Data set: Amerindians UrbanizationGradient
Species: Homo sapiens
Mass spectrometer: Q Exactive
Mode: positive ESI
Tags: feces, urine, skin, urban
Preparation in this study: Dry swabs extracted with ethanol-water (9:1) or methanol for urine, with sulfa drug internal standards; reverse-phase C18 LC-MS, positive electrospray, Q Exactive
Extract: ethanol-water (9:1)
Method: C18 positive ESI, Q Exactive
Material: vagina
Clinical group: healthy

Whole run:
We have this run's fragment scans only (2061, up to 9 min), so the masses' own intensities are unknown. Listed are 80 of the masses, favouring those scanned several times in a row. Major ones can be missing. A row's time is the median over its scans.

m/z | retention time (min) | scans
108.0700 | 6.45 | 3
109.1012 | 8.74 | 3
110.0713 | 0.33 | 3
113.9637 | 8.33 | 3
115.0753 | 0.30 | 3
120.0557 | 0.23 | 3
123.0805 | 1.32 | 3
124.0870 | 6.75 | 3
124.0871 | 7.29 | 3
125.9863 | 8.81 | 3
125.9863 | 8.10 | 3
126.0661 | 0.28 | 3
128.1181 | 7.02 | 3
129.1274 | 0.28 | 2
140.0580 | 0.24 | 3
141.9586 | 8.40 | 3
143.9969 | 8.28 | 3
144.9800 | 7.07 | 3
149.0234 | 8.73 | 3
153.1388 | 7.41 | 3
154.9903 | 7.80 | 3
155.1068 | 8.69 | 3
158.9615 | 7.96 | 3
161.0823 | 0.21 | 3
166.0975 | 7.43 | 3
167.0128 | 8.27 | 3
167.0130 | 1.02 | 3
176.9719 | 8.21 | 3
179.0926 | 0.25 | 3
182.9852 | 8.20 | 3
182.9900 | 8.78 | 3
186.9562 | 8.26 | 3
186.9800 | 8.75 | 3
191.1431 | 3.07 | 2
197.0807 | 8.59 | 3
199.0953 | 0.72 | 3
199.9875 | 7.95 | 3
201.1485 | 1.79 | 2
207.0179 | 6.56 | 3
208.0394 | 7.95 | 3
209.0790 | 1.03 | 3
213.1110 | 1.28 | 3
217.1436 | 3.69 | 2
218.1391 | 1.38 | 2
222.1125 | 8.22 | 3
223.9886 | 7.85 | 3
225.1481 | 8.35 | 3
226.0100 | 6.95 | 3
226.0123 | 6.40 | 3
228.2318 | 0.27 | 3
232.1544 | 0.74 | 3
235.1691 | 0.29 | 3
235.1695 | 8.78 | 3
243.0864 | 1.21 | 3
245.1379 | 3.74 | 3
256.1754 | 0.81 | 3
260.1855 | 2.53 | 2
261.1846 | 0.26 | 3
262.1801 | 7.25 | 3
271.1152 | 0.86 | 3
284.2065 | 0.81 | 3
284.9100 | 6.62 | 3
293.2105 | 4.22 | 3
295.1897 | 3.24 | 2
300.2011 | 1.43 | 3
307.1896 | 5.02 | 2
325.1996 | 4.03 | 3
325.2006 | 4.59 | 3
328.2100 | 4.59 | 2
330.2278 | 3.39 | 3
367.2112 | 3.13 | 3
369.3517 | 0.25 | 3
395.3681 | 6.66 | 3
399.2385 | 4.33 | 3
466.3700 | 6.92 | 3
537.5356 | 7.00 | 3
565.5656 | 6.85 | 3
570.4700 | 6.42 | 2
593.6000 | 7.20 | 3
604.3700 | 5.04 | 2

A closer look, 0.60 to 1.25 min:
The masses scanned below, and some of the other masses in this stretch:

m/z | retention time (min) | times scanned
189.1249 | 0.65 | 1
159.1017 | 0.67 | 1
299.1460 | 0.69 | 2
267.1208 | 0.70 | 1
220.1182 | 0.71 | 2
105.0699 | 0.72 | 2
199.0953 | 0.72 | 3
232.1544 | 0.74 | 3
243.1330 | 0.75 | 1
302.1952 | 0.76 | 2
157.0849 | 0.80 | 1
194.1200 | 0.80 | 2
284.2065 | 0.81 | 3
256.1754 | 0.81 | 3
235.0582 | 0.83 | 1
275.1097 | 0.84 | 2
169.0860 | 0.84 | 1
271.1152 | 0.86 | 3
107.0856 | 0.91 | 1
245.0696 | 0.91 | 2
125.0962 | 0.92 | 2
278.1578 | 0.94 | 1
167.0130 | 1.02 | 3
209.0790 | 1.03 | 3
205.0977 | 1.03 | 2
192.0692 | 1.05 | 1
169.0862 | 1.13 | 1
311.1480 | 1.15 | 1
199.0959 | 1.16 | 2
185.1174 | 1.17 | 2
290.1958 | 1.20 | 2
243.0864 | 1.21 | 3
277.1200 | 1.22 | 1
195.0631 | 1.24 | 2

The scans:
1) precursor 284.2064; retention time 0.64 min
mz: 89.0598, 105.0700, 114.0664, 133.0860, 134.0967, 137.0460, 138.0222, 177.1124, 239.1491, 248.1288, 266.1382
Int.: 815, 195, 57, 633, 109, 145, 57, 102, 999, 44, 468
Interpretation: C12H30NO6+; most likely C12H26O6 as [M+NH4]+. No structure assigned. A better scan would help confirm this. Estimated probability 0.86.
Ranked candidates for C12H26O6 [M+NH4]+: 3,6,9,12,15-Pentaoxaheptadecan-1-ol, CCOCCOCCOCCOCCOCCO 49%; not listed 51%
Peak assignments: 89.0598 C4H9O2+; 105.0700 C8H9+; 133.0860 C6H13O3+; 239.1491 C10H23O6+ (loss of C2H7N)

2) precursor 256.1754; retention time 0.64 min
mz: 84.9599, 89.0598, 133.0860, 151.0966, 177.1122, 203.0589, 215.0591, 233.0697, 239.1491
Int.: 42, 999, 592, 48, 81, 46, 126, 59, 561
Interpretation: Likely pentaethylene glycol, OCCOCCOCCOCCOCCO (C10H22O6, [M+NH4]+). Estimated probability 0.89. Likely class: Organooxygen compounds.
Ranked candidates for C10H22O6 [M+NH4]+: pentaethylene glycol, OCCOCCOCCOCCOCCO 89%; not listed 11%
Peak assignments: 89.0598 C4H9O2+ (*CCOCCO); 133.0860 C6H13O3+ (*CCOCCOCCO); 151.0966 C6H15O4+ (*OCCOCCOCCO); 177.1122 C8H17O4+ (*CCOCCOCCOCCO); 239.1491 C10H23O6+ (loss of NH3)

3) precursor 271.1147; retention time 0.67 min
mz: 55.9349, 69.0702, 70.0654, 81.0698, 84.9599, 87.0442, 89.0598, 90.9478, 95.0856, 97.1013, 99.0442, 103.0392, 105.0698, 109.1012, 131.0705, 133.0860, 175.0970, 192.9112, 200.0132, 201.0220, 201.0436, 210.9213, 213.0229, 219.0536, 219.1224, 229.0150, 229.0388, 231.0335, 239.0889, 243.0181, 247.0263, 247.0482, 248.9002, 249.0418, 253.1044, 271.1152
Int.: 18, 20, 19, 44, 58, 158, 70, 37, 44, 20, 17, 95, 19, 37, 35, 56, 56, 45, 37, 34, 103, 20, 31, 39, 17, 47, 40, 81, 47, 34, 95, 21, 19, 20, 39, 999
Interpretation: Precursor loses H2O to 253.1044, CH4O to 239.0889. Small ions: 133.0860 C6H13O3+, 131.0705 C6H11O3+, 109.1012 C8H13+, 105.0698 C8H9+, 103.0392 C4H7O3+, 99.0442 C5H7O2+, 97.1013 C7H13+, 95.0856 C7H11+, 89.0598 C4H9O2+, 87.0442 C4H7O2+, 81.0698 C6H9+, 70.0654 C4H8N+, 69.0702 C5H9+. No formula scored well. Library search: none.

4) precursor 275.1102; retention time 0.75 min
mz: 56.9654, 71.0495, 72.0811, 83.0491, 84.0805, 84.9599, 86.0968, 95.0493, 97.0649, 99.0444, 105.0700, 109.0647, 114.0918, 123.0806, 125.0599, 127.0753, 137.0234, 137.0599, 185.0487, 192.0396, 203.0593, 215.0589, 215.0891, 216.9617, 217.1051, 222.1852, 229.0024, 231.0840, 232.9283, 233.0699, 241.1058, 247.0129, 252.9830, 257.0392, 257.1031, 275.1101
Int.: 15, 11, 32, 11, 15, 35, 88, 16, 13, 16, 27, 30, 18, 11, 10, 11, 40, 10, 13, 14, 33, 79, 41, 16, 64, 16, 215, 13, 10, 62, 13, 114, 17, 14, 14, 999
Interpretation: Precursor loses C2H4O2 to 215.0891. Small ions: 114.0918 C6H12NO+, 105.0700 C8H9+, 99.0444 C5H7O2+, 97.0649 C6H9O+, 95.0493 C6H7O+, 86.0968 C5H12N+, 84.0805 C5H10N+, 72.0811 C4H10N+, 71.0495 C4H7O+. No formula scored well. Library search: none.

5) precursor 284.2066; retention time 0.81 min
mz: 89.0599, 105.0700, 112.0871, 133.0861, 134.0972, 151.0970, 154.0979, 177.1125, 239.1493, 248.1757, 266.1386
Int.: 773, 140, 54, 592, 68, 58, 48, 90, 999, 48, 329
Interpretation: [M+NH4]+ of C12H26O6; best candidate, uncertain: 3,6,9,12,15-Pentaoxaheptadecan-1-ol, CCOCCOCCOCCOCCOCCO. Estimated probability 0.52.
Ranked candidates for C12H26O6 [M+NH4]+: 3,6,9,12,15-Pentaoxaheptadecan-1-ol, CCOCCOCCOCCOCCOCCO 52%; not listed 48%
Peak assignments: 89.0599 C4H9O2+; 105.0700 C8H9+; 133.0861 C6H13O3+; 151.0970 C6H15O4+ (loss of C6H15NO2); 239.1493 C10H23O6+ (loss of C2H7N)

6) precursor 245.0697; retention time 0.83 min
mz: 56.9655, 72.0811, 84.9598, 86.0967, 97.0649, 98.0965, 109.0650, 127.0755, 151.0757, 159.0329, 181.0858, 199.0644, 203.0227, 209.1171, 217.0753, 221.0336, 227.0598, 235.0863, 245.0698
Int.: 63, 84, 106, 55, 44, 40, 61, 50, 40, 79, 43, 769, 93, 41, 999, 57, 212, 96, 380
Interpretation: Reads as metal adduct ion. Estimated probability 0.62.

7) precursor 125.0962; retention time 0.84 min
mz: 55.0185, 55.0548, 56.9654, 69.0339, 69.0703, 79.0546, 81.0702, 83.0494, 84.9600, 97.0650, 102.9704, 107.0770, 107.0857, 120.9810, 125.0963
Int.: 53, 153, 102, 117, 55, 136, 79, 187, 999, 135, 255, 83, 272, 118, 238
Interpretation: Tentative composition C8H13O+. Possibly formed in the source. Some main peaks are unassigned, so the spectrum may be mixed.

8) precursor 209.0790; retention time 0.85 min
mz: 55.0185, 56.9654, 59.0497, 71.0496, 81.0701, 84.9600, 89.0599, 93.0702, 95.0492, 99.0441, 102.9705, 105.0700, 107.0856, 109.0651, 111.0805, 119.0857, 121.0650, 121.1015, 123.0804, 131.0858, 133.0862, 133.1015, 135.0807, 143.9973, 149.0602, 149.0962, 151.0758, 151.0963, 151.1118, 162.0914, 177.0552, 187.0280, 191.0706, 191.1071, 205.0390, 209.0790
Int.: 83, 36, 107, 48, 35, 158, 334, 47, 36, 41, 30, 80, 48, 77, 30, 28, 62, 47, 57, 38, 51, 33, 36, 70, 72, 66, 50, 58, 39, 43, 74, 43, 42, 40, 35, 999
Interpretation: C9H14NaO4+; most likely C9H14O4 as [M+Na]+. No structure assigned. Another ion of the same compound would help confirm this. Estimated probability 0.84.
Peak assignments: 55.0185 C3H3O+ (loss of C6H11NaO3); 59.0497 C3H7O+ (loss of C6H7NaO3); 71.0496 C4H7O+ (loss of C5H7NaO3); 81.0701 C6H9+ (loss of C3H5NaO4); 89.0599 C4H9O2+ (loss of C5H5NaO2); 93.0702 C7H9+ (loss of C2H5NaO4); 95.0492 C6H7O+ (loss of C3H7NaO3); 99.0441 C5H7O2+ (loss of C4H7NaO2); 105.0700 C8H9+; 107.0856 C8H11+ (loss of CH3NaO4); 109.0651 C7H9O+ (loss of C2H5NaO3); 111.0805 C7H11O+ (loss of C2H3NaO3); 121.0650 C8H9O+; 133.0862 C6H13O3+ (loss of C3HNaO); 149.0602 C9H9O2+; 151.0758 C9H11O2+; 209.0790 C9H14NaO4+ precursor

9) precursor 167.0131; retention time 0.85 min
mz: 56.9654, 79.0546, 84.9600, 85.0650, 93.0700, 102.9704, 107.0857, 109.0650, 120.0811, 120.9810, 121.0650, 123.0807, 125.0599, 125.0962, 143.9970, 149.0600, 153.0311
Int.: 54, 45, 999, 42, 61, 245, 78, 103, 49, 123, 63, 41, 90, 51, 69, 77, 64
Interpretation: Likely calcium adduct ion: CaC5H7N2O2+. A better scan would help confirm this. Estimated probability 0.84.

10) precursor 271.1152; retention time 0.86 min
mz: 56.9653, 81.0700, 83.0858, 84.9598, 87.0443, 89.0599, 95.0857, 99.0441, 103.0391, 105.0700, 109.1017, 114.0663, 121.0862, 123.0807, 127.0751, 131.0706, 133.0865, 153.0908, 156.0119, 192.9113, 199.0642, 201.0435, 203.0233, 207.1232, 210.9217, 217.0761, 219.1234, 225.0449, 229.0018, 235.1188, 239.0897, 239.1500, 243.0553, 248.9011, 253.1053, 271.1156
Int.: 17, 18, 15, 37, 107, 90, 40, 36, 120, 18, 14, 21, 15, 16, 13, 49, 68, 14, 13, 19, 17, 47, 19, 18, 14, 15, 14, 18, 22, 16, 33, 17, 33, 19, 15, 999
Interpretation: C11H20NaO6+; most likely C11H20O6 as [M+Na]+. No structure assigned. Estimated probability 0.85.
Ranked candidates for C11H20O6 [M+Na]+: C=C(C)C1(O)C(OC)C(OC)COC1(O)CO 6%; COC1CC2C(O)C(O)C(C)(O)C2C(OC)O1 (in silico) 4%; not listed 90%
Peak assignments: 81.0700 C6H9+ (loss of C5H11NaO6); 83.0858 C6H11+ (loss of C5H9NaO6); 87.0443 C4H7O2+ (loss of C7H13NaO4); 89.0599 C4H9O2+ (loss of C7H11NaO4); 95.0857 C7H11+ (loss of C4H9NaO6); 99.0441 C5H7O2+ (loss of C6H13NaO4); 103.0391 C4H7O3+ (loss of C7H13NaO3); 105.0700 C8H9+; 109.1017 C8H13+ (loss of C3H7NaO6); 127.0751 C7H11O2+ (loss of C4H9NaO4); 131.0706 C6H11O3+ (loss of C5H9NaO3); 133.0865 C6H13O3+ (loss of C5H7NaO3); 153.0908 C9H13O2+; 207.1232 C9H19O5+ (loss of C2HNaO); 219.1234 C10H19O5+ (loss of CHNaO); 235.1188 C10H19O6+ (loss of CHNa); 239.0897 C10H16NaO5+ (loss of CH4O); 253.1053 C11H18NaO5+ (loss of H2O); 271.1156 C11H20NaO6+ precursor

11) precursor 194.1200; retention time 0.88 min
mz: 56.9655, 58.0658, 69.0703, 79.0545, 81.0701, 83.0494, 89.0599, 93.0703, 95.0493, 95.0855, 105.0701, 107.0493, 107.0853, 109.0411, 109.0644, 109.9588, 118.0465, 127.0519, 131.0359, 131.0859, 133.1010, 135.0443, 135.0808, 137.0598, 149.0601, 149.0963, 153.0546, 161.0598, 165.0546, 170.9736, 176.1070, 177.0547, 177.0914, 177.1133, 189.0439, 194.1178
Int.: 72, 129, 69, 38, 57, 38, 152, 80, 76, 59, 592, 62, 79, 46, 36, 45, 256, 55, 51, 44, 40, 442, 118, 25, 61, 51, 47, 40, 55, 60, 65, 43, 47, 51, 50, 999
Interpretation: Small ions: 89.0599 C4H9O2+, 58.0658 C3H8N+. No formula scored well. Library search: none.

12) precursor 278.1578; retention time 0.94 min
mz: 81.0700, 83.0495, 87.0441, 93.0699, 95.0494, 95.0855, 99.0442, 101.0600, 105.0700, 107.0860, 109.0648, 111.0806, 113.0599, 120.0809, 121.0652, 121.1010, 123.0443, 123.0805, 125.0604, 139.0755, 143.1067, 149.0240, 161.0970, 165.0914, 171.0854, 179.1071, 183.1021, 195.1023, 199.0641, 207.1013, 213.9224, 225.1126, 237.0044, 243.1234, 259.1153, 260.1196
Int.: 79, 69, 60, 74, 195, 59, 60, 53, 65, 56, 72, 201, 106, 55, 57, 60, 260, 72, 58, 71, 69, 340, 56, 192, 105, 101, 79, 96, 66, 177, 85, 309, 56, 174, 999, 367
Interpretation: Composition C10H25NNaO6+; not identified further. Another ion of the same compound would help confirm this.

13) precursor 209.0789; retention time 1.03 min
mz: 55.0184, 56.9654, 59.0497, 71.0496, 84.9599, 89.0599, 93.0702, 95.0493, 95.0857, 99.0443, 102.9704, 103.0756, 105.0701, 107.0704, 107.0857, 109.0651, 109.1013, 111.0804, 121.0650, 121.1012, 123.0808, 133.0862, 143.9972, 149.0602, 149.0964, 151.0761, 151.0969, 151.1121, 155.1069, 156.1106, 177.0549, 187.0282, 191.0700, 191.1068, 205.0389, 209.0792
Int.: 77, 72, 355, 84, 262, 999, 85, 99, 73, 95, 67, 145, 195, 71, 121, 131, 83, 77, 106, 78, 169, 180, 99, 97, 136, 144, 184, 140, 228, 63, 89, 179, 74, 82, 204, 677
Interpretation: C9H14NaO4+; most likely C9H14O4 as [M+Na]+. No structure assigned. Another ion of the same compound would help confirm this. Estimated probability 0.79.
Peak assignments: 55.0184 C3H3O+ (loss of C6H11NaO3); 59.0497 C3H7O+ (loss of C6H7NaO3); 71.0496 C4H7O+ (loss of C5H7NaO3); 89.0599 C4H9O2+ (loss of C5H5NaO2); 93.0702 C7H9+ (loss of C2H5NaO4); 95.0493 C6H7O+ (loss of C3H7NaO3); 95.0857 C7H11+ (loss of C2H3NaO4); 99.0443 C5H7O2+ (loss of C4H7NaO2); 103.0756 C5H11O2+ (loss of C4H3NaO2); 105.0701 C8H9+; 107.0704 C4H11O3+ (loss of C5H3NaO); 107.0857 C8H11+ (loss of CH3NaO4); 109.0651 C7H9O+ (loss of C2H5NaO3); 111.0804 C7H11O+ (loss of C2H3NaO3); 121.0650 C8H9O+; 133.0862 C6H13O3+ (loss of C3HNaO); 149.0602 C9H9O2+; 151.0761 C9H11O2+; 209.0792 C9H14NaO4+ precursor

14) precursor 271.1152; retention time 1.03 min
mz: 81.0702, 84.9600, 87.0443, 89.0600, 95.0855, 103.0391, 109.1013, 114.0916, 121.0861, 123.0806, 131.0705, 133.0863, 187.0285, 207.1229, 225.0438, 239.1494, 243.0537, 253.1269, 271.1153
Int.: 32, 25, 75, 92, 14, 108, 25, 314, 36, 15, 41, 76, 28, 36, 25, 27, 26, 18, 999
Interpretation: C11H20NaO6+; most likely C11H20O6 as [M+Na]+. No structure assigned. Estimated probability 0.75.
Peak assignments: 81.0702 C6H9+ (loss of C5H11NaO6); 87.0443 C4H7O2+ (loss of C7H13NaO4); 89.0600 C4H9O2+ (loss of C7H11NaO4); 95.0855 C7H11+ (loss of C4H9NaO6); 103.0391 C4H7O3+ (loss of C7H13NaO3); 109.1013 C8H13+ (loss of C3H7NaO6); 131.0705 C6H11O3+ (loss of C5H9NaO3); 133.0863 C6H13O3+ (loss of C5H7NaO3); 207.1229 C9H19O5+ (loss of C2HNaO); 271.1153 C11H20NaO6+ precursor

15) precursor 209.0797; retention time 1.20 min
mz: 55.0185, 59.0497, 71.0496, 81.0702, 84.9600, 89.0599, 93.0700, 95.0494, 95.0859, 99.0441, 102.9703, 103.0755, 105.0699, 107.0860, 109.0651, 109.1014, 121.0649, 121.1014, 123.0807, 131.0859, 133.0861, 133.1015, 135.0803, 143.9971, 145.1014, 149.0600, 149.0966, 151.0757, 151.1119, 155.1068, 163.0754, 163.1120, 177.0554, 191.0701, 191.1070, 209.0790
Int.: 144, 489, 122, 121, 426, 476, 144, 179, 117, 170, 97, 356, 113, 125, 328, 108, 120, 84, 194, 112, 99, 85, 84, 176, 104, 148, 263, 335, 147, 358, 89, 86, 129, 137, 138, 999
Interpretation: Precursor loses H2O to 191.0701, CH2O2 to 163.0754. Small ions: 149.0966 C10H13O+, 133.1015 C10H13+, 133.0861 C6H13O3+, 131.0859 C10H11+, 121.0649 C8H9O+, 109.1014 C8H13+, 109.0651 C7H9O+, 107.0860 C8H11+, 105.0699 C8H9+, 103.0755 C5H11O2+, 99.0441 C5H7O2+, 95.0859 C7H11+, 95.0494 C6H7O+, 93.0700 C7H9+, 89.0599 C4H9O2+, 81.0702 C6H9+, 71.0496 C4H7O+, 59.0497 C3H7O+, 55.0185 C3H3O+. No formula scored well. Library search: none.

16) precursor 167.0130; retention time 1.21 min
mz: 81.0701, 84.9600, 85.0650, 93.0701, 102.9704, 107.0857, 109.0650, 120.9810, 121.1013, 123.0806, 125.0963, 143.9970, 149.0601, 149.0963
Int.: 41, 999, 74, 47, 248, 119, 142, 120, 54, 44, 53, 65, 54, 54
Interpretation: Likely calcium adduct ion: CaC5H7N2O2+. A better scan would help confirm this. Estimated probability 0.86.

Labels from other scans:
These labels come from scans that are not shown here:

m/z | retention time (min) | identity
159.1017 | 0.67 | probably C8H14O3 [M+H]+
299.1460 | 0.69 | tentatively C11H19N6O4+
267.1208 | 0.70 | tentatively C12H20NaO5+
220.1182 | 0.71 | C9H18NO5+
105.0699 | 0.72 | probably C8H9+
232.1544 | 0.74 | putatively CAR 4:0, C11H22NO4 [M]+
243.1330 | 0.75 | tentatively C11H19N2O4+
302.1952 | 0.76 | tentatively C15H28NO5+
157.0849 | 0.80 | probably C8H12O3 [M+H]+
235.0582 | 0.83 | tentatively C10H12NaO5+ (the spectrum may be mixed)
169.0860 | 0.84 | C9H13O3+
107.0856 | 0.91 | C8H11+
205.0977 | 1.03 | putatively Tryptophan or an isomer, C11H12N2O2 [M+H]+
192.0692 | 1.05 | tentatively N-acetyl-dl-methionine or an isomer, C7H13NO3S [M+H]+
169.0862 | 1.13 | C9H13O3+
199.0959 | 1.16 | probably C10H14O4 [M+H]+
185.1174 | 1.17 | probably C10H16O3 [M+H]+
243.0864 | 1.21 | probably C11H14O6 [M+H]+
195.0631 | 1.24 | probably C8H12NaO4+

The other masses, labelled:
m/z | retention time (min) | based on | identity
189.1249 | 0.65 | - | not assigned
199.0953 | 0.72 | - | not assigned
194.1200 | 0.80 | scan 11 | not assigned
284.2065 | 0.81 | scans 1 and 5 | tentatively 3,6,9,12,15-Pentaoxaheptadecan-1-ol, C12H26O6 [M+NH4]+, usually a lab contaminant
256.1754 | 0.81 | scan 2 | likely pentaethylene glycol, C10H22O6 [M+NH4]+, usually a lab contaminant
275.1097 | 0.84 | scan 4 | not assigned
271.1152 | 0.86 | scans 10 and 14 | probably C11H20O6 [M+Na]+
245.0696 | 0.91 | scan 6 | probably a metal adduct ion
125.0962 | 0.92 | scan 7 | tentatively C8H13O+ (the spectrum may be mixed)
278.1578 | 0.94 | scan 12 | probably C10H25NNaO6+
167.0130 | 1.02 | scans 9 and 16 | probably a calcium adduct ion
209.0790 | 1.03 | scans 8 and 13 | probably C9H14O4 [M+Na]+
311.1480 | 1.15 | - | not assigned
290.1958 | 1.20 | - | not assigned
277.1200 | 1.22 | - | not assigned